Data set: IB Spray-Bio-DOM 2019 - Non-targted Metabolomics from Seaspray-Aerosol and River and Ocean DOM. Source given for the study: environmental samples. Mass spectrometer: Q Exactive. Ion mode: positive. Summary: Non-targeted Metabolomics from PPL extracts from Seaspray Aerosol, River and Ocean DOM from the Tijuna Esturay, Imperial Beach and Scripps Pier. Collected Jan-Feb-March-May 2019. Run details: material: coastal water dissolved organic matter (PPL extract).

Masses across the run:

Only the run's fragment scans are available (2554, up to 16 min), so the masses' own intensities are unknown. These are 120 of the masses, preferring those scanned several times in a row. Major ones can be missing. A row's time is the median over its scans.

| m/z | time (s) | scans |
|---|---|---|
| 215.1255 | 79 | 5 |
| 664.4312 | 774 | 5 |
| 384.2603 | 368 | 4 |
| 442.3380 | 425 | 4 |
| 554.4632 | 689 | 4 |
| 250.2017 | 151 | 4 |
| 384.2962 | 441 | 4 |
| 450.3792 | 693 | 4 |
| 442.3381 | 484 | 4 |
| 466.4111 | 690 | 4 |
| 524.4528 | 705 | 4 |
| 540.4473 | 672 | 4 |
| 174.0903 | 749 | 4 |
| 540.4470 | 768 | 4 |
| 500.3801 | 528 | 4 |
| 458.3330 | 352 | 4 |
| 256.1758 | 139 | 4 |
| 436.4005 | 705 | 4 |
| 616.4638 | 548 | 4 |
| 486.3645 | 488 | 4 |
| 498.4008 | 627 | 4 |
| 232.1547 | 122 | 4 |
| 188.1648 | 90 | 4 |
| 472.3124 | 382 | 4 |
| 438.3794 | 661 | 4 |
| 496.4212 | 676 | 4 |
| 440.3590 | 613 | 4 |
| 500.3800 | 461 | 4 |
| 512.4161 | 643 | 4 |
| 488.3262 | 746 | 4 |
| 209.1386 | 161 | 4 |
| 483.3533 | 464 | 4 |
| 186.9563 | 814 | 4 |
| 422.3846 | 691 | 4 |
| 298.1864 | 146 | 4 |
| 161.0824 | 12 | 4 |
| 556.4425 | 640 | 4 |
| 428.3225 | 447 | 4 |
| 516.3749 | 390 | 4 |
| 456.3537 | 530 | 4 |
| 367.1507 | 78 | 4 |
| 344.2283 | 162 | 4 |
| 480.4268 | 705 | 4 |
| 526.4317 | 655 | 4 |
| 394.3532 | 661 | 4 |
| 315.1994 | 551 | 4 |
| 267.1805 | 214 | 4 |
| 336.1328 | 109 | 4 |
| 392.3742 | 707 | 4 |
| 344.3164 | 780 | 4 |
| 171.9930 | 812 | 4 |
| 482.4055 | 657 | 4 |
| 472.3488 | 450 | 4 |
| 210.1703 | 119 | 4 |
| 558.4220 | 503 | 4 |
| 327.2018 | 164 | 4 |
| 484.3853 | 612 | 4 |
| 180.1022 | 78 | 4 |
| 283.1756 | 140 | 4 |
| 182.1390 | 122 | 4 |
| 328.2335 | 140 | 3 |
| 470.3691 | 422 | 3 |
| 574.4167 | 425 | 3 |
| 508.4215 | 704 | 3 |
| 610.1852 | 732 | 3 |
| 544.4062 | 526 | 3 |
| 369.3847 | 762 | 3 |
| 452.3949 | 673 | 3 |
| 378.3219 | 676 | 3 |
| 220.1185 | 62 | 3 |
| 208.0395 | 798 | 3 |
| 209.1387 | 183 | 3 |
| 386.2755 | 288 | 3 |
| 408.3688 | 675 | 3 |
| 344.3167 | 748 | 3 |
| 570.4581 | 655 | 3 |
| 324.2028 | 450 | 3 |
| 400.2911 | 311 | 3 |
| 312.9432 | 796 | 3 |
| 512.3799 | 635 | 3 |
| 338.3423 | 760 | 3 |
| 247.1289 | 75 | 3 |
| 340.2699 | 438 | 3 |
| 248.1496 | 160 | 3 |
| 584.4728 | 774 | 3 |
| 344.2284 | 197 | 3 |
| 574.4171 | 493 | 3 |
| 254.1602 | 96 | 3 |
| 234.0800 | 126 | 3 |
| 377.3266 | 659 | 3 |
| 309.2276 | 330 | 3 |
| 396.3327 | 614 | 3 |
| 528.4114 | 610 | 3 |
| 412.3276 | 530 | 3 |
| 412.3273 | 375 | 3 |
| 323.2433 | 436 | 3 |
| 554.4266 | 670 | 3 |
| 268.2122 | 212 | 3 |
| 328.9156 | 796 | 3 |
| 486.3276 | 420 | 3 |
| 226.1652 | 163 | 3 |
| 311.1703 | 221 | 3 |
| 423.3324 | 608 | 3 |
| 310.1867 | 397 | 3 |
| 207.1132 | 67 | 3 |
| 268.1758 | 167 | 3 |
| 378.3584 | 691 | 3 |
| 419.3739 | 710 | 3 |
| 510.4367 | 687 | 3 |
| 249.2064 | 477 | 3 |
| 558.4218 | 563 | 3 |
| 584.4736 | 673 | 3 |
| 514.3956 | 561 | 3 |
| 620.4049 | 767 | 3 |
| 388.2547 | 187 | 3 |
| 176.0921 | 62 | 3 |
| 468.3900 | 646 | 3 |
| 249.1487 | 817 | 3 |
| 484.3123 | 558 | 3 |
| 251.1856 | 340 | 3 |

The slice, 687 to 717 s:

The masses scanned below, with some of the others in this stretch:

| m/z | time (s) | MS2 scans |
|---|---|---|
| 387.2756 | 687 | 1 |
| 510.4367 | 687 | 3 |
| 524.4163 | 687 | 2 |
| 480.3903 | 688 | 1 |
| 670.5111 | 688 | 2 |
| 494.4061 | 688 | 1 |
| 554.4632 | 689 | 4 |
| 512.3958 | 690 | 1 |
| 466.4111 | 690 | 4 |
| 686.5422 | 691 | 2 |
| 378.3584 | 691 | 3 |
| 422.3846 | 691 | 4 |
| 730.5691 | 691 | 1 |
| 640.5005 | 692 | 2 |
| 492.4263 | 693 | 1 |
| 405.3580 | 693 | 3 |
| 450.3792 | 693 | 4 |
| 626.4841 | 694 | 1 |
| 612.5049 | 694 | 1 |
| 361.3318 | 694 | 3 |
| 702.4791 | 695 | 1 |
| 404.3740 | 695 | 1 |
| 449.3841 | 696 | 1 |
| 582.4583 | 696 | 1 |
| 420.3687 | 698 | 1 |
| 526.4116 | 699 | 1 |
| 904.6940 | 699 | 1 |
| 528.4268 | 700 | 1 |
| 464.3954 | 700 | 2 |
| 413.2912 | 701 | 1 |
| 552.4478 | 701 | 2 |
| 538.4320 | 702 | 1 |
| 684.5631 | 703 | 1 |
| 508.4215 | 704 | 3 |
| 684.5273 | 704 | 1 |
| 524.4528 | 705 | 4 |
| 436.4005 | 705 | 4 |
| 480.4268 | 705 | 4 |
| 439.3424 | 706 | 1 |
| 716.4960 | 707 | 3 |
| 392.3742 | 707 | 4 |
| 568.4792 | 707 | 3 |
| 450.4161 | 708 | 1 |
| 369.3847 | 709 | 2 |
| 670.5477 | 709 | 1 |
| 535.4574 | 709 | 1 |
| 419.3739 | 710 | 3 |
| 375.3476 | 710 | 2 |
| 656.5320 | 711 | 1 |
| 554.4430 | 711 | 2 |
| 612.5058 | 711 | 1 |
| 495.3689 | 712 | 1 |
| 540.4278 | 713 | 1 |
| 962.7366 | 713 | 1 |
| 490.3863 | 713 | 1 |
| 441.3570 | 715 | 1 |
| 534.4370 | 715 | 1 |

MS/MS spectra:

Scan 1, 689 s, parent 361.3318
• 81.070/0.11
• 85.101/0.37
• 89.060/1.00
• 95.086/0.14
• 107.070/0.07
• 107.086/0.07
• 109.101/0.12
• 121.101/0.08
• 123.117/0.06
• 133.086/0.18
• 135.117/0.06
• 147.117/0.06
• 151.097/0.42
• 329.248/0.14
Likely formula C21H44O4 ([M+H]+, ion C21H45O4+).
Possible structures for C21H44O4 [M+H]+ (probability): 2-[2-(2-pentadecoxyethoxy)ethoxy]ethanol, CCCCCCCCCCCCCCCOCCOCCOCCO: 0.37 | none of these: 0.63
Annotated peaks: 81.070 = C6H9+ | 85.101 = C6H13+ | 95.086 = C7H11+ | 107.070 = C4H11O3+ | 107.086 = C8H11+ | 109.101 = C8H13+ | 121.101 = C9H13+ | 123.117 = C9H15+ | 135.117 = C10H15+ | 147.117 = C11H15+ | 151.097 = C6H15O4+

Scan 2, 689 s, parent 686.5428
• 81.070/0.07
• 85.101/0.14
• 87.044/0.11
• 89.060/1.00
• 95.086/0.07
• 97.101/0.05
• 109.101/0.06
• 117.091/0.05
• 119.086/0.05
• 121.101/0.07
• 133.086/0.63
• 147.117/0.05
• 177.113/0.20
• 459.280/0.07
Likely formula C35H72O11 ([M+NH4]+, ion C35H76NO11+). This scan alone may not settle the call.
Possible structures for C35H72O11 [M+NH4]+ (probability): CCCCCCCCCCCCCCCOCCOCCOCCOCCOCCOCCOCCOCCOCCOCCO: 0.27 | CCCCCCCCCCCCCC(C)OCCOCCOCCOCCOCCOCCOCCOCCOCCOCCO (in silico): 0.03 | none of these: 0.70
Annotated peaks: 81.070 = C6H9+ | 85.101 = C6H13+ | 87.044 = C4H7O2+ | 89.060 = C4H9O2+ | 95.086 = C7H11+ | 97.101 = C7H13+ | 109.101 = C8H13+ | 117.091 = C6H13O2+ | 119.086 = C9H11+ | 121.101 = C9H13+ | 147.117 = C11H15+ | 177.113 = C8H17O4+ | 459.280 = C20H43O11+

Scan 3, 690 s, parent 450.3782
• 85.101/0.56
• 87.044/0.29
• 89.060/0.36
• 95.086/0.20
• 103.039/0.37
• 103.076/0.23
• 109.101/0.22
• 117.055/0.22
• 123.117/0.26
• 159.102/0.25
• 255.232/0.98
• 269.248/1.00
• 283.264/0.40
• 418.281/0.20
Likely formula C24H48O6 ([M+NH4]+, ion C24H52NO6+). This scan alone may not settle the call.
Annotated peaks: 85.101 = C6H13+ | 87.044 = C4H7O2+ | 95.086 = C7H11+ | 103.039 = C4H7O3+ | 103.076 = C5H11O2+ | 109.101 = C8H13+ | 117.055 = C5H9O3+ | 123.117 = C9H15+ | 159.102 = C8H15O3+

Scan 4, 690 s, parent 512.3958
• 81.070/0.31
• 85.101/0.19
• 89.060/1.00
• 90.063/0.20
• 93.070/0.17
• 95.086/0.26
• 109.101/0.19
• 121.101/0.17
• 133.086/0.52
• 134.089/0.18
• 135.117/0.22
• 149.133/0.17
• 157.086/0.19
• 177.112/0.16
Tentative formulas, best first: C29H54NO6+ 0.70. If C29H54NO6+: assigned product ions: 157.086 C8H13O3+, 149.133 C11H17+, 135.117 C10H15+, 121.101 C9H13+, 109.101 C8H13+, 95.086 C7H11+, 93.070 C7H9+, 85.101 C6H13+, 81.070 C6H9+. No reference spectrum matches.

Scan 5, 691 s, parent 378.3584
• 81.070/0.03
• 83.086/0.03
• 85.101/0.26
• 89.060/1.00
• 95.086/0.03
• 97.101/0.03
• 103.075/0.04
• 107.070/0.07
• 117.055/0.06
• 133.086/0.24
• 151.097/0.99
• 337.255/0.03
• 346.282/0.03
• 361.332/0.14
Appears at about the same time as scan 1, and the two masses fit one molecule, C21H44O4, as [M+H]+ there and [M+NH4]+ here. Tentatively 2-[2-(2-pentadecoxyethoxy)ethoxy]ethanol, CCCCCCCCCCCCCCCOCCOCCOCCO or a related isomer (C21H44O4, [M+NH4]+).
Annotated peaks: 85.101 = C6H13+ | 103.075 = C5H11O2+ | 107.070 = C4H11O3+ | 117.055 = C5H9O3+ | 151.097 = C6H15O4+ | 361.332 = C21H45O4+

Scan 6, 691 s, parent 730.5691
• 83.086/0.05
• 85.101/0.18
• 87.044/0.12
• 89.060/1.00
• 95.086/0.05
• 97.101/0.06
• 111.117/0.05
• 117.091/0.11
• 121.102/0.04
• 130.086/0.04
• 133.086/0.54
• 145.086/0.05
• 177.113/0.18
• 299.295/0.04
Tentatively CCCCCCCCCCCCCCCOCCOCCOCCOCCOCCOCCOCCOCCOCCOCCOCCO or a related isomer (C37H76O12, [M+NH4]+).
Possible structures for C37H76O12 [M+NH4]+ (probability): CCCCCCCCCCCCCCCOCCOCCOCCOCCOCCOCCOCCOCCOCCOCCOCCO: 0.41 | none of these: 0.59
Annotated peaks: 83.086 = C6H11+ | 85.101 = C6H13+ | 87.044 = C4H7O2+ | 89.060 = C4H9O2+ | 95.086 = C7H11+ | 97.101 = C7H13+ | 111.117 = C8H15+ | 117.091 = C6H13O2+ | 145.086 = C7H13O3+ | 177.113 = C8H17O4+ | 299.295 = C19H39O2+

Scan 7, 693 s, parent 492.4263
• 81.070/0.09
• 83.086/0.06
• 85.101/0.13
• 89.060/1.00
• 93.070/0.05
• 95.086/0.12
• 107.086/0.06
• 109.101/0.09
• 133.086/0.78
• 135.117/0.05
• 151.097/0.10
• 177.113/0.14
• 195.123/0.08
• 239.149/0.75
Likely formula C27H54O6 ([M+NH4]+, ion C27H58NO6+). Class: Organooxygen compounds.
Annotated peaks: 81.070 = C6H9+ | 83.086 = C6H11+ | 85.101 = C6H13+ | 93.070 = C7H9+ | 95.086 = C7H11+ | 107.086 = C8H11+ | 109.101 = C8H13+ | 135.117 = C10H15+ | 151.097 = C6H15O4+ | 195.123 = C8H19O5+ | 239.149 = C10H23O6+

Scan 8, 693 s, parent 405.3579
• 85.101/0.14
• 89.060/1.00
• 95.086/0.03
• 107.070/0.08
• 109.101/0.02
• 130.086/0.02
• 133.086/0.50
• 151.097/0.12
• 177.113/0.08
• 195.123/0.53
Tentatively 2-[2-[2-(2-pentadecoxyethoxy)ethoxy]ethoxy]ethanol, CCCCCCCCCCCCCCCOCCOCCOCCOCCO or a related isomer (C23H48O5, [M+H]+). Class: Organooxygen compounds.
Annotated peaks: 85.101 = C6H13+ | 107.070 = C4H11O3+ | 151.097 = C6H15O4+ | 195.123 = C8H19O5+

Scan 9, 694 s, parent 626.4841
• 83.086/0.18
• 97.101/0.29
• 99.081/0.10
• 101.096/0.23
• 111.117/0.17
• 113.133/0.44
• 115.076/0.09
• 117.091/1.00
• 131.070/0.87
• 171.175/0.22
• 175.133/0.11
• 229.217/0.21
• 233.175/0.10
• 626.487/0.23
Likely formula C32H64O10 ([M+NH4]+, ion C32H68NO10+).
Annotated peaks: 83.086 = C6H11+ | 97.101 = C7H13+ | 99.081 = C6H11O+ | 101.096 = C6H13O+ | 111.117 = C8H15+ | 113.133 = C8H17+ | 115.076 = C6H11O2+ | 117.091 = C6H13O2+ | 131.070 = C6H11O3+ | 171.175 = C11H23O+ | 175.133 = C9H19O3+ | 229.217 = C14H29O2+ | 233.175 = C12H25O4+ | 626.487 = C32H68NO10+ (precursor)

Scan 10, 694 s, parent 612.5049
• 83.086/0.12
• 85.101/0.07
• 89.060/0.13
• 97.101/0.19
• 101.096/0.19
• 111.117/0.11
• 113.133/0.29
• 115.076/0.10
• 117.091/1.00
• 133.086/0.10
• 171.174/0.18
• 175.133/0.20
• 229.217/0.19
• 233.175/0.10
Likely formula C32H66O9 ([M+NH4]+, ion C32H70NO9+). Class: Organooxygen compounds.
Possible structures for C32H66O9 [M+NH4]+ (probability): CCCCCCCCOCC(C)OCC(C)OCC(C)OCC(C)OCC(C)OCC(C)OCC(C)OCC(C)O (in silico): 0.14 | none of these: 0.86
Annotated peaks: 83.086 = C6H11+ | 85.101 = C6H13+ | 97.101 = C7H13+ | 101.096 = C6H13O+ | 111.117 = C8H15+ | 113.133 = C8H17+ | 115.076 = C6H11O2+ | 117.091 = C6H13O2+ | 171.174 = C11H23O+ | 175.133 = C9H19O3+ | 229.217 = C14H29O2+ | 233.175 = C12H25O4+

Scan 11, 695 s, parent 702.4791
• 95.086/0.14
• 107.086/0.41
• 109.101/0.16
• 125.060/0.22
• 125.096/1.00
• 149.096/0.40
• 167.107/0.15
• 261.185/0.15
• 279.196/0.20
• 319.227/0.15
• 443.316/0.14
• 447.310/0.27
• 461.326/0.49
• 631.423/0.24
Tentatively CCC1(C2OC(C3OC(O)(CO)C(C)CC3C)CC2C)CCC(C2(C)CCC3(CC(OC)C(C)C(C(C)C(OC)C(C)C(=O)O)O3)O2)O1 or a related isomer (C37H64O11, [M+NH4]+). Class: Fatty Acyls.
Annotated peaks: 95.086 = C7H11+ | 107.086 = C8H11+ | 109.101 = C8H13+ | 125.060 = C7H9O2+ | 125.096 = C8H13O+ | 149.096 = C10H13O+ | 167.107 = C10H15O2+ | 261.185 = C17H25O2+ | 279.196 = C17H27O3+ | 319.227 = C20H31O3+ | 631.423 = C37H59O8+

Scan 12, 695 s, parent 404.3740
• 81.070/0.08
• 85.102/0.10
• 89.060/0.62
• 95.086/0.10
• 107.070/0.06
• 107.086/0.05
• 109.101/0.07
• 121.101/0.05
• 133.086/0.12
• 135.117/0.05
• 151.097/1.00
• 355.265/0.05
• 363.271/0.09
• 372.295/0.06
Best ion formula, uncertain: C23H50NO4+. This ion alone may not settle the call.
Annotated peaks: 81.070 = C6H9+ | 85.102 = C6H13+ | 95.086 = C7H11+ | 107.070 = C4H11O3+ | 107.086 = C8H11+ | 109.101 = C8H13+ | 121.101 = C9H13+ | 135.117 = C10H15+ | 151.097 = C6H15O4+

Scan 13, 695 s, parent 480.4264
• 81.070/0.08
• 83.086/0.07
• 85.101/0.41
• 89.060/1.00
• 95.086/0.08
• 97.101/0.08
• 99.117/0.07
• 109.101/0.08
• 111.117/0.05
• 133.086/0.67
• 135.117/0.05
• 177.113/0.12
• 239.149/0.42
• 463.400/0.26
Tentatively 2-[2-[2-[2-(2-hexadecoxyethoxy)ethoxy]ethoxy]ethoxy]ethanol, CCCCCCCCCCCCCCCCOCCOCCOCCOCCOCCO or a related isomer (C26H54O6, [M+NH4]+). Class: Organooxygen compounds.
Possible structures for C26H54O6 [M+NH4]+ (probability): 2-[2-[2-[2-(2-hexadecoxyethoxy)ethoxy]ethoxy]ethoxy]ethanol, CCCCCCCCCCCCCCCCOCCOCCOCCOCCOCCO: 0.34 | none of these: 0.66
Annotated peaks: 81.070 = C6H9+ | 83.086 = C6H11+ | 85.101 = C6H13+ | 95.086 = C7H11+ | 97.101 = C7H13+ | 99.117 = C7H15+ | 109.101 = C8H13+ | 111.117 = C8H15+ | 135.117 = C10H15+ | 239.149 = C10H23O6+ | 463.400 = C26H55O6+

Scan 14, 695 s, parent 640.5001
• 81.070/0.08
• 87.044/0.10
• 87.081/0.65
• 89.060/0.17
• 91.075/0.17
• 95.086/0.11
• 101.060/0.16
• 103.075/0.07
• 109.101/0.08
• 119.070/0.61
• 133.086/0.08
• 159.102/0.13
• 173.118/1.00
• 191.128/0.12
Likely formula C33H66O10 ([M+NH4]+, ion C33H70NO10+). This scan alone may not settle the call.
Annotated peaks: 81.070 = C6H9+ | 87.044 = C4H7O2+ | 87.081 = C5H11O+ | 89.060 = C4H9O2+ | 91.075 = C4H11O2+ | 95.086 = C7H11+ | 101.060 = C5H9O2+ | 103.075 = C5H11O2+ | 109.101 = C8H13+ | 119.070 = C5H11O3+ | 159.102 = C8H15O3+ | 173.118 = C9H17O3+ | 191.128 = C9H19O4+

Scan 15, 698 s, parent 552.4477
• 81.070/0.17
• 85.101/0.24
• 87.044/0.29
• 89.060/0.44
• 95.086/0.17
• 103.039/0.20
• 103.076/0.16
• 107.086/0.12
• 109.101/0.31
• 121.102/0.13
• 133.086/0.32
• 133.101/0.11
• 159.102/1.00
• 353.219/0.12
Likely formula C29H58O8 ([M+NH4]+, ion C29H62NO8+).
Annotated peaks: 81.070 = C6H9+ | 85.101 = C6H13+ | 87.044 = C4H7O2+ | 95.086 = C7H11+ | 103.039 = C4H7O3+ | 103.076 = C5H11O2+ | 107.086 = C8H11+ | 109.101 = C8H13+ | 121.102 = C9H13+ | 159.102 = C8H15O3+

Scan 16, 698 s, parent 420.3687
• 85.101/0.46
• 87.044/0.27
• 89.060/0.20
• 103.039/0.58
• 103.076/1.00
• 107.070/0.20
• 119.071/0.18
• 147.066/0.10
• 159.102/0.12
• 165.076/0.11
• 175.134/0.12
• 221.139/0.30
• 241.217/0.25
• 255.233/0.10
Likely formula C23H46O5 ([M+NH4]+, ion C23H50NO5+).
Annotated peaks: 85.101 = C6H13+ | 87.044 = C4H7O2+ | 103.039 = C4H7O3+ | 103.076 = C5H11O2+ | 107.070 = C4H11O3+ | 119.071 = C5H11O3+ | 147.066 = C6H11O4+ | 159.102 = C8H15O3+ | 165.076 = C6H13O5+ | 175.134 = C9H19O3+

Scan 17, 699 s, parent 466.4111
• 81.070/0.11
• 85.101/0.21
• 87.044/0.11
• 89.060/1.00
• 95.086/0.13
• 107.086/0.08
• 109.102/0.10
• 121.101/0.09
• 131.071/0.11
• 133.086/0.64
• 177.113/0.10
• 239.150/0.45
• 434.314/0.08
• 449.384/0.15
Likely formula C25H52O6 ([M+NH4]+, ion C25H56NO6+). Class: Organooxygen compounds.
Possible structures for C25H52O6 [M+NH4]+ (probability): CCCCCCCCCCCCCCCOCCOCCOCCOCCOCCO: 0.53 | none of these: 0.47
Annotated peaks: 81.070 = C6H9+ | 85.101 = C6H13+ | 87.044 = C4H7O2+ | 95.086 = C7H11+ | 107.086 = C8H11+ | 109.102 = C8H13+ | 121.101 = C9H13+ | 131.071 = C6H11O3+ | 239.150 = C10H23O6+ | 449.384 = C25H53O6+

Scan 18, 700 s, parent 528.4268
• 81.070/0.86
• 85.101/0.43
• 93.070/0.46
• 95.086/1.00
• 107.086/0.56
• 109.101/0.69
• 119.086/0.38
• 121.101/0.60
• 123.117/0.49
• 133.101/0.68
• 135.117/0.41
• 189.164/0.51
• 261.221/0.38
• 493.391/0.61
Composition C30H58NO6+; not identified further.
Annotated peaks: 81.070 = C6H9+ | 85.101 = C6H13+ | 93.070 = C7H9+ | 95.086 = C7H11+ | 107.086 = C8H11+ | 109.101 = C8H13+ | 119.086 = C9H11+ | 121.101 = C9H13+ | 123.117 = C9H15+ | 135.117 = C10H15+ | 189.164 = C14H21+ | 261.221 = C18H29O+ | 493.391 = C30H53O5+

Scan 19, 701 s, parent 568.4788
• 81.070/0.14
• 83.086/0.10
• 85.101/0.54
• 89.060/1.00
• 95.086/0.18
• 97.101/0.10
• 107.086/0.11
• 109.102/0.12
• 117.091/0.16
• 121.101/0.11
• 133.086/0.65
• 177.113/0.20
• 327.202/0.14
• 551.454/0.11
Likely formula C30H62O8 ([M+NH4]+, ion C30H66NO8+). Class: Organooxygen compounds.
Possible structures for C30H62O8 [M+NH4]+ (probability): CCCCCCCCCCCCCCCCOCCOCCOCCOCCOCCOCCOCCO: 0.43 | none of these: 0.57
Annotated peaks: 81.070 = C6H9+ | 83.086 = C6H11+ | 85.101 = C6H13+ | 95.086 = C7H11+ | 97.101 = C7H13+ | 107.086 = C8H11+ | 109.102 = C8H13+ | 117.091 = C6H13O2+ | 121.101 = C9H13+ | 327.202 = C14H31O8+

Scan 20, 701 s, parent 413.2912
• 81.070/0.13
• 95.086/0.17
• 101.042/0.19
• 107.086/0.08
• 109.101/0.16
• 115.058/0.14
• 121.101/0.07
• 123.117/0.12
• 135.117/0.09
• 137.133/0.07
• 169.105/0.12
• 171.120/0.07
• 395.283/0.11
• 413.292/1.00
By mass alone: 137.133 C10H17+, 135.117 C10H15+, 123.117 C9H15+, 121.101 C9H13+, 109.101 C8H13+, 107.086 C8H11+, 95.086 C7H11+, 81.070 C6H9+. Formula: undetermined. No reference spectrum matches.

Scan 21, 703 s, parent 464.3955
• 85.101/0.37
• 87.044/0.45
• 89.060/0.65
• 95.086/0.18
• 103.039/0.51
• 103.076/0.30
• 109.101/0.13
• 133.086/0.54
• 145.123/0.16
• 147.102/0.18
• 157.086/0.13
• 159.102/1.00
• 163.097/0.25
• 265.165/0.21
Likely formula C25H50O6 ([M+NH4]+, ion C25H54NO6+).
Possible structures for C25H50O6 [M+NH4]+ (probability): CCCCCCCCCCCCCOCCOCCOCCOCC(=O)OCCCC (in silico): 0.10 | none of these: 0.90
Annotated peaks: 85.101 = C6H13+ | 87.044 = C4H7O2+ | 95.086 = C7H11+ | 103.039 = C4H7O3+ | 103.076 = C5H11O2+ | 109.101 = C8H13+ | 145.123 = C8H17O2+ | 147.102 = C7H15O3+ | 157.086 = C8H13O3+ | 159.102 = C8H15O3+ | 163.097 = C7H15O4+ | 265.165 = C12H25O6+

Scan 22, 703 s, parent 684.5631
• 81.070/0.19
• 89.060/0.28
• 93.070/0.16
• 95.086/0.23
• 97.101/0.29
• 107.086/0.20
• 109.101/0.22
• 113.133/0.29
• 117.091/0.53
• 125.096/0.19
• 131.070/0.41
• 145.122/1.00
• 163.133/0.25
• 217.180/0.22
Best ion formula, uncertain: C36H78NO10+.
Possible structures for C36H74O10 [M+NH4]+ (probability): OCCCCOCCCCOCCCCOCCCCOCCCCOCCCCOCCCCOCCCCOCCCCO: 0.11 | none of these: 0.89
Annotated peaks: 81.070 = C6H9+ | 93.070 = C7H9+ | 95.086 = C7H11+ | 97.101 = C7H13+ | 107.086 = C8H11+ | 109.101 = C8H13+ | 113.133 = C8H17+ | 117.091 = C6H13O2+ | 125.096 = C8H13O+ | 131.070 = C6H11O3+ | 145.122 = C8H17O2+ | 163.133 = C8H19O3+ | 217.180 = C12H25O3+

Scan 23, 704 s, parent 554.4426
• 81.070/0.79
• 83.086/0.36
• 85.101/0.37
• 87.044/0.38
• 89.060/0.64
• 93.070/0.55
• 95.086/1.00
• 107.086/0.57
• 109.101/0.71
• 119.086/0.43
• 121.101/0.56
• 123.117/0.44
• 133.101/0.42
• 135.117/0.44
Best ion formula, uncertain: C32H60NO6+. This spectrum alone may not be enough to confirm it.
Annotated peaks: 81.070 = C6H9+ | 83.086 = C6H11+ | 85.101 = C6H13+ | 87.044 = C4H7O2+ | 93.070 = C7H9+ | 95.086 = C7H11+ | 107.086 = C8H11+ | 109.101 = C8H13+ | 119.086 = C9H11+ | 121.101 = C9H13+ | 123.117 = C9H15+ | 135.117 = C10H15+

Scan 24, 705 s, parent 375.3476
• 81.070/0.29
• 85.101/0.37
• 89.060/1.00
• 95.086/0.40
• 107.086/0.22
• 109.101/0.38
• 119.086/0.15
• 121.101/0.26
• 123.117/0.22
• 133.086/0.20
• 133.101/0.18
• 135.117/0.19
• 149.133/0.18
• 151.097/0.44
Likely formula C22H46O4 ([M+H]+, ion C22H47O4+).
Possible structures for C22H46O4 [M+H]+ (probability): 2-[2-(2-hexadecoxyethoxy)ethoxy]ethanol, CCCCCCCCCCCCCCCCOCCOCCOCCO: 0.46 | none of these: 0.54
Annotated peaks: 81.070 = C6H9+ | 85.101 = C6H13+ | 95.086 = C7H11+ | 107.086 = C8H11+ | 109.101 = C8H13+ | 119.086 = C9H11+ | 121.101 = C9H13+ | 123.117 = C9H15+ | 135.117 = C10H15+ | 149.133 = C11H17+ | 151.097 = C6H15O4+

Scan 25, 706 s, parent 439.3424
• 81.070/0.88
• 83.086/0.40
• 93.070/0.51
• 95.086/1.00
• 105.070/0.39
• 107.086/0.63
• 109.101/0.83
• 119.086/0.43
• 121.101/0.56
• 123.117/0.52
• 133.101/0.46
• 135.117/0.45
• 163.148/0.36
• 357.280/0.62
Level 4: C26H47O5+.
Annotated peaks: 81.070 = C6H9+ | 83.086 = C6H11+ | 93.070 = C7H9+ | 95.086 = C7H11+ | 105.070 = C8H9+ | 107.086 = C8H11+ | 109.101 = C8H13+ | 119.086 = C9H11+ | 121.101 = C9H13+ | 123.117 = C9H15+ | 135.117 = C10H15+ | 163.148 = C12H19+ | 357.280 = C24H37O2+

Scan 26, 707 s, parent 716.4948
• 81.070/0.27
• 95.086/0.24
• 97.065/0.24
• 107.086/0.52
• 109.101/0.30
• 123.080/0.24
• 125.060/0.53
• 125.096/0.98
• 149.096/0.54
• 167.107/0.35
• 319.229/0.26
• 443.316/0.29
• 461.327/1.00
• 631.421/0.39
Composition C38H70NO11+; not identified further.
Annotated peaks: 81.070 = C6H9+ | 95.086 = C7H11+ | 97.065 = C6H9O+ | 107.086 = C8H11+ | 109.101 = C8H13+ | 123.080 = C8H11O+ | 125.060 = C7H9O2+ | 125.096 = C8H13O+ | 149.096 = C10H13O+ | 167.107 = C10H15O2+ | 631.421 = C37H59O8+

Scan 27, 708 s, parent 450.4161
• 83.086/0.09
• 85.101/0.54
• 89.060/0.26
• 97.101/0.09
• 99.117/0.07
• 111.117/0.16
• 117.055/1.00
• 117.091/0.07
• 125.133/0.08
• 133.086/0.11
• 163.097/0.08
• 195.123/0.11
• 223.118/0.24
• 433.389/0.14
Precursor loses NH3 to 433.389. By mass alone: 163.097 C7H15O4+, 125.133 C9H17+, 117.091 C6H13O2+, 117.055 C5H9O3+, 111.117 C8H15+, 99.117 C7H15+, 97.101 C7H13+, 89.060 C4H9O2+, 85.101 C6H13+, 83.086 C6H11+. Possible markers: 89.060 (polyethylene glycol unit). Formula: undetermined. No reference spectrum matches.

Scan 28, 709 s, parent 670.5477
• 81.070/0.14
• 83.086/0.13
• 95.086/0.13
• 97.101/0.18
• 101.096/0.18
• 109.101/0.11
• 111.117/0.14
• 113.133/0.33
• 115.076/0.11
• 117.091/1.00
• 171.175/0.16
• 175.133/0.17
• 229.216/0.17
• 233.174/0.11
Likely formula C35H72O10 ([M+NH4]+, ion C35H76NO10+).
Possible structures for C35H72O10 [M+NH4]+ (probability): CCCCCCCCOCC(C)OCC(C)OCC(C)OCC(C)OCC(C)OCC(C)OCC(C)OCC(C)OCC(C)O (in silico): 0.13 | none of these: 0.87
Annotated peaks: 81.070 = C6H9+ | 83.086 = C6H11+ | 95.086 = C7H11+ | 97.101 = C7H13+ | 101.096 = C6H13O+ | 109.101 = C8H13+ | 111.117 = C8H15+ | 113.133 = C8H17+ | 115.076 = C6H11O2+ | 117.091 = C6H13O2+ | 171.175 = C11H23O+ | 175.133 = C9H19O3+ | 229.216 = C14H29O2+

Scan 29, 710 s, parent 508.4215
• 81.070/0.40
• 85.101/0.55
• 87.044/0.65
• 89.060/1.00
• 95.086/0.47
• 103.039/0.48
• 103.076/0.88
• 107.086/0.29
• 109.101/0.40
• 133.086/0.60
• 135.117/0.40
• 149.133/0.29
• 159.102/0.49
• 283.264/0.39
Likely formula C27H54O7 ([M+NH4]+, ion C27H58NO7+).
Annotated peaks: 81.070 = C6H9+ | 85.101 = C6H13+ | 87.044 = C4H7O2+ | 95.086 = C7H11+ | 103.039 = C4H7O3+ | 103.076 = C5H11O2+ | 107.086 = C8H11+ | 109.101 = C8H13+ | 135.117 = C10H15+ | 149.133 = C11H17+ | 159.102 = C8H15O3+

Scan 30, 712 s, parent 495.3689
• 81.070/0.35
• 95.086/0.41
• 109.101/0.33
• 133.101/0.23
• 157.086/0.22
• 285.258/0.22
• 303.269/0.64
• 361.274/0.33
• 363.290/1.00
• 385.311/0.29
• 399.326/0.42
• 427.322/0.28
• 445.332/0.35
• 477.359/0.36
Likely formula C29H50O6 ([M+H]+, ion C29H51O6+).
Annotated peaks: 81.070 = C6H9+ | 95.086 = C7H11+ | 109.101 = C8H13+ | 157.086 = C8H13O3+ | 285.258 = C21H33+ | 303.269 = C21H35O+ | 361.274 = C23H37O3+ | 363.290 = C23H39O3+ | 385.311 = C26H41O2+ | 399.326 = C27H43O2+ | 427.322 = C28H43O3+ | 445.332 = C28H45O4+ | 477.359 = C29H49O5+

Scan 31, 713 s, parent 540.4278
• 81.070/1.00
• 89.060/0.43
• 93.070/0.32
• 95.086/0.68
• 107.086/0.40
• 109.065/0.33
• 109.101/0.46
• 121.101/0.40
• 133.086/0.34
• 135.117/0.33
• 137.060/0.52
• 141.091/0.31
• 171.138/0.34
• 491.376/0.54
By mass alone: 171.138 C10H19O2+, 141.091 C8H13O2+, 137.060 C8H9O2+, 135.117 C10H15+, 121.101 C9H13+, 109.101 C8H13+, 109.065 C7H9O+, 107.086 C8H11+, 95.086 C7H11+, 93.070 C7H9+, 89.060 C4H9O2+, 81.070 C6H9+. Possible markers: 89.060 (polyethylene glycol unit). Formula: undetermined. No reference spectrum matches.

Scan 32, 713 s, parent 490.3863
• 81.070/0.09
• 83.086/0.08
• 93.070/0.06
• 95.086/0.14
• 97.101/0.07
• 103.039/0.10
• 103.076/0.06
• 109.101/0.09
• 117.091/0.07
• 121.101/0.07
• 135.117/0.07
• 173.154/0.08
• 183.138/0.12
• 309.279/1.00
By mass alone: 173.154 C10H21O2+, 135.117 C10H15+, 121.101 C9H13+, 117.091 C6H13O2+, 109.101 C8H13+, 103.076 C5H11O2+, 103.039 C4H7O3+, 97.101 C7H13+, 95.086 C7H11+, 93.070 C7H9+, 83.086 C6H11+, 81.070 C6H9+. Formula: undetermined. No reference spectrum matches.

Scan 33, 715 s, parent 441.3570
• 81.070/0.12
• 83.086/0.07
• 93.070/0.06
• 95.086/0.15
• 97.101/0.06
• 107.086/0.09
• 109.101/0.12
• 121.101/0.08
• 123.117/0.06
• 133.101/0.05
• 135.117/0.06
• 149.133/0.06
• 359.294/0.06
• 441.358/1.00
By mass alone: 149.133 C11H17+, 135.117 C10H15+, 123.117 C9H15+, 121.101 C9H13+, 109.101 C8H13+, 107.086 C8H11+, 97.101 C7H13+, 95.086 C7H11+, 93.070 C7H9+, 83.086 C6H11+, 81.070 C6H9+. Tentative formulas, best first: C26H49O5+ 0.43. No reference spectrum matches.

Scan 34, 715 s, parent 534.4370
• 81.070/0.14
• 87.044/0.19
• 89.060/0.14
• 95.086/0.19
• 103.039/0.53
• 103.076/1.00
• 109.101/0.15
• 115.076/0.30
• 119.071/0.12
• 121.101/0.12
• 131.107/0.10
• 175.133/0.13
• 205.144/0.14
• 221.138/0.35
Likely formula C29H56O7 ([M+NH4]+, ion C29H60NO7+).
Annotated peaks: 81.070 = C6H9+ | 87.044 = C4H7O2+ | 95.086 = C7H11+ | 103.039 = C4H7O3+ | 103.076 = C5H11O2+ | 109.101 = C8H13+ | 115.076 = C6H11O2+ | 119.071 = C5H11O3+ | 121.101 = C9H13+ | 131.107 = C7H15O2+ | 175.133 = C9H19O3+ | 205.144 = C10H21O4+

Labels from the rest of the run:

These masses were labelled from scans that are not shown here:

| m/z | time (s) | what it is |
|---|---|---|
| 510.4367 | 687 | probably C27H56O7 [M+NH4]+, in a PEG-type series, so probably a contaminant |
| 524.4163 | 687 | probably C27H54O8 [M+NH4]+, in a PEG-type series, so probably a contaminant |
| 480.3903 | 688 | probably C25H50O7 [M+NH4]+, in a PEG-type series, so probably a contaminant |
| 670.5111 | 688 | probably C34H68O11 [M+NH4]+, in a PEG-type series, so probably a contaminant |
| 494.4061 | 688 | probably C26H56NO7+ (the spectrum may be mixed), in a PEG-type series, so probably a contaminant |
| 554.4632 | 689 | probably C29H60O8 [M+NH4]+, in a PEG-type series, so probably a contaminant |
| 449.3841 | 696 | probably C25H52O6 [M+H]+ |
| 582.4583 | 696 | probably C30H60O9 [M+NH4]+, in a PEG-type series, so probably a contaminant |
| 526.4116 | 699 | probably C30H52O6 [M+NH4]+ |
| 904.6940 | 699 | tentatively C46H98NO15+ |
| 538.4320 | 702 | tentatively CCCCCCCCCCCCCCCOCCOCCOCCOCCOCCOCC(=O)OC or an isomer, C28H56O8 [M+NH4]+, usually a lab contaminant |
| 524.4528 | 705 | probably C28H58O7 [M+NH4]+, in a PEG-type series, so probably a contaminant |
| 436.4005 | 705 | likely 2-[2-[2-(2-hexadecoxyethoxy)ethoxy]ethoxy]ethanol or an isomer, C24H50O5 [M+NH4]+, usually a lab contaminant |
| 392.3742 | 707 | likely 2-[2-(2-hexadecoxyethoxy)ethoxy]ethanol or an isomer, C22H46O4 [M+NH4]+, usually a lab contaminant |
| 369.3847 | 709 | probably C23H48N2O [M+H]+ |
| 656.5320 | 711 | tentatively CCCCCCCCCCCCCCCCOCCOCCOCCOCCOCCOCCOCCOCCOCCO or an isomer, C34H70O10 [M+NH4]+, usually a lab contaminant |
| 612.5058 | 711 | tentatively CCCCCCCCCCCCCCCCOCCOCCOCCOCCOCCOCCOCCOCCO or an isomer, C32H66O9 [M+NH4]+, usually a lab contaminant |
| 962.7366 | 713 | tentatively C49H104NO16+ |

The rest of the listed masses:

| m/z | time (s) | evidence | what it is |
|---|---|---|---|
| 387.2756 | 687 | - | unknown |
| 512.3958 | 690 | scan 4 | unknown |
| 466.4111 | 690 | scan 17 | probably C25H52O6 [M+NH4]+, in a PEG-type series, so probably a contaminant |
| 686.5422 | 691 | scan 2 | probably C35H72O11 [M+NH4]+, in a PEG-type series, so probably a contaminant |
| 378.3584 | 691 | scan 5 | tentatively 2-[2-(2-pentadecoxyethoxy)ethoxy]ethanol or an isomer, C21H44O4 [M+NH4]+, usually a lab contaminant |
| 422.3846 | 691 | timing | probably [M+NH4]+ of the molecule that gives 405.3580 (C23H48O5), usually a lab contaminant |
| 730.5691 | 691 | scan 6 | tentatively CCCCCCCCCCCCCCCOCCOCCOCCOCCOCCOCCOCCOCCOCCOCCOCCO or an isomer, C37H76O12 [M+NH4]+, usually a lab contaminant |
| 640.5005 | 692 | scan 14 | probably C33H66O10 [M+NH4]+ |
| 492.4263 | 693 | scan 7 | probably C27H54O6 [M+NH4]+ |
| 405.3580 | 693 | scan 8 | tentatively 2-[2-[2-(2-pentadecoxyethoxy)ethoxy]ethoxy]ethanol or an isomer, C23H48O5 [M+H]+, usually a lab contaminant |
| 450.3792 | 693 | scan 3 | probably C24H48O6 [M+NH4]+, in a PEG-type series, so probably a contaminant |
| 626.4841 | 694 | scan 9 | probably C32H64O10 [M+NH4]+, in a PEG-type series, so probably a contaminant |
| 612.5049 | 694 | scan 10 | probably C32H66O9 [M+NH4]+, in a PEG-type series, so probably a contaminant |
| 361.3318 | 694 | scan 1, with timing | probably [M+H]+ of the molecule that gives 378.3584 (tentatively 2-[2-(2-pentadecoxyethoxy)ethoxy]ethanol or an isomer), usually a lab contaminant |
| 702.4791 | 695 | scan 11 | tentatively CCC1(C2OC(C3OC(O)(CO)C(C)CC3C)CC2C)CCC(C2(C)CCC3(CC(OC)C(C)C(C(C)C(OC)C(C)C(=O)O)O3)O2)O1 or an isomer, C37H64O11 [M+NH4]+ |
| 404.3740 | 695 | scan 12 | tentatively C23H50NO4+ |
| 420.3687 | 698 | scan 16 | probably C23H46O5 [M+NH4]+ |
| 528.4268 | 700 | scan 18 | C30H58NO6+ |
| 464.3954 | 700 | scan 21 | probably C25H50O6 [M+NH4]+ |
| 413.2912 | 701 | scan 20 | unknown |
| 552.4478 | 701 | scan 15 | probably C29H58O8 [M+NH4]+ |
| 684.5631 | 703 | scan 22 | tentatively C36H78NO10+ |
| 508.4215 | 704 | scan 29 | probably C27H54O7 [M+NH4]+ |
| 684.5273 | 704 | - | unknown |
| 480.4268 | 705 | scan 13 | tentatively 2-[2-[2-[2-(2-hexadecoxyethoxy)ethoxy]ethoxy]ethoxy]ethanol or an isomer, C26H54O6 [M+NH4]+, usually a lab contaminant |
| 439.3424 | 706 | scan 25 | C26H47O5+ |
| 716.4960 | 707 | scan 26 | C38H70NO11+ |
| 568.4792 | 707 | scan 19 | probably C30H62O8 [M+NH4]+, in a PEG-type series, so probably a contaminant |
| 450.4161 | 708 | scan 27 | unknown |
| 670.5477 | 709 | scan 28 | probably C35H72O10 [M+NH4]+ |
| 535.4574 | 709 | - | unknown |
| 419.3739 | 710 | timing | probably [M+H]+ of the molecule that gives 436.4005 (C24H50O5), usually a lab contaminant |
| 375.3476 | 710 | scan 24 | probably C22H46O4 [M+H]+ |
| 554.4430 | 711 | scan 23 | tentatively C32H60NO6+ |
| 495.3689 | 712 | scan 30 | probably C29H50O6 [M+H]+ |
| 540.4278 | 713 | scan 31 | unknown |
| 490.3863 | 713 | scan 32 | unknown |
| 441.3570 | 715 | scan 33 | unknown |
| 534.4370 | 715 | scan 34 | probably C29H56O7 [M+NH4]+ |

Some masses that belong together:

- At 691 s, 2 masses probably come from one molecule, tentatively 2-[2-(2-pentadecoxyethoxy)ethoxy]ethanol or an isomer (C21H44O4), usually a lab contaminant: 378.3584 [M+NH4]+ and 361.3318 [M+H]+.
- At 693 s, 2 masses probably come from one molecule, tentatively 2-[2-[2-(2-pentadecoxyethoxy)ethoxy]ethoxy]ethanol or an isomer (C23H48O5), usually a lab contaminant: 405.3580 [M+H]+ and 422.3846 [M+NH4]+.
- At 705 s, 2 masses probably come from one molecule, likely 2-[2-[2-(2-hexadecoxyethoxy)ethoxy]ethoxy]ethanol or an isomer (C24H50O5), usually a lab contaminant: 436.4005 [M+NH4]+ and 419.3739 [M+H]+.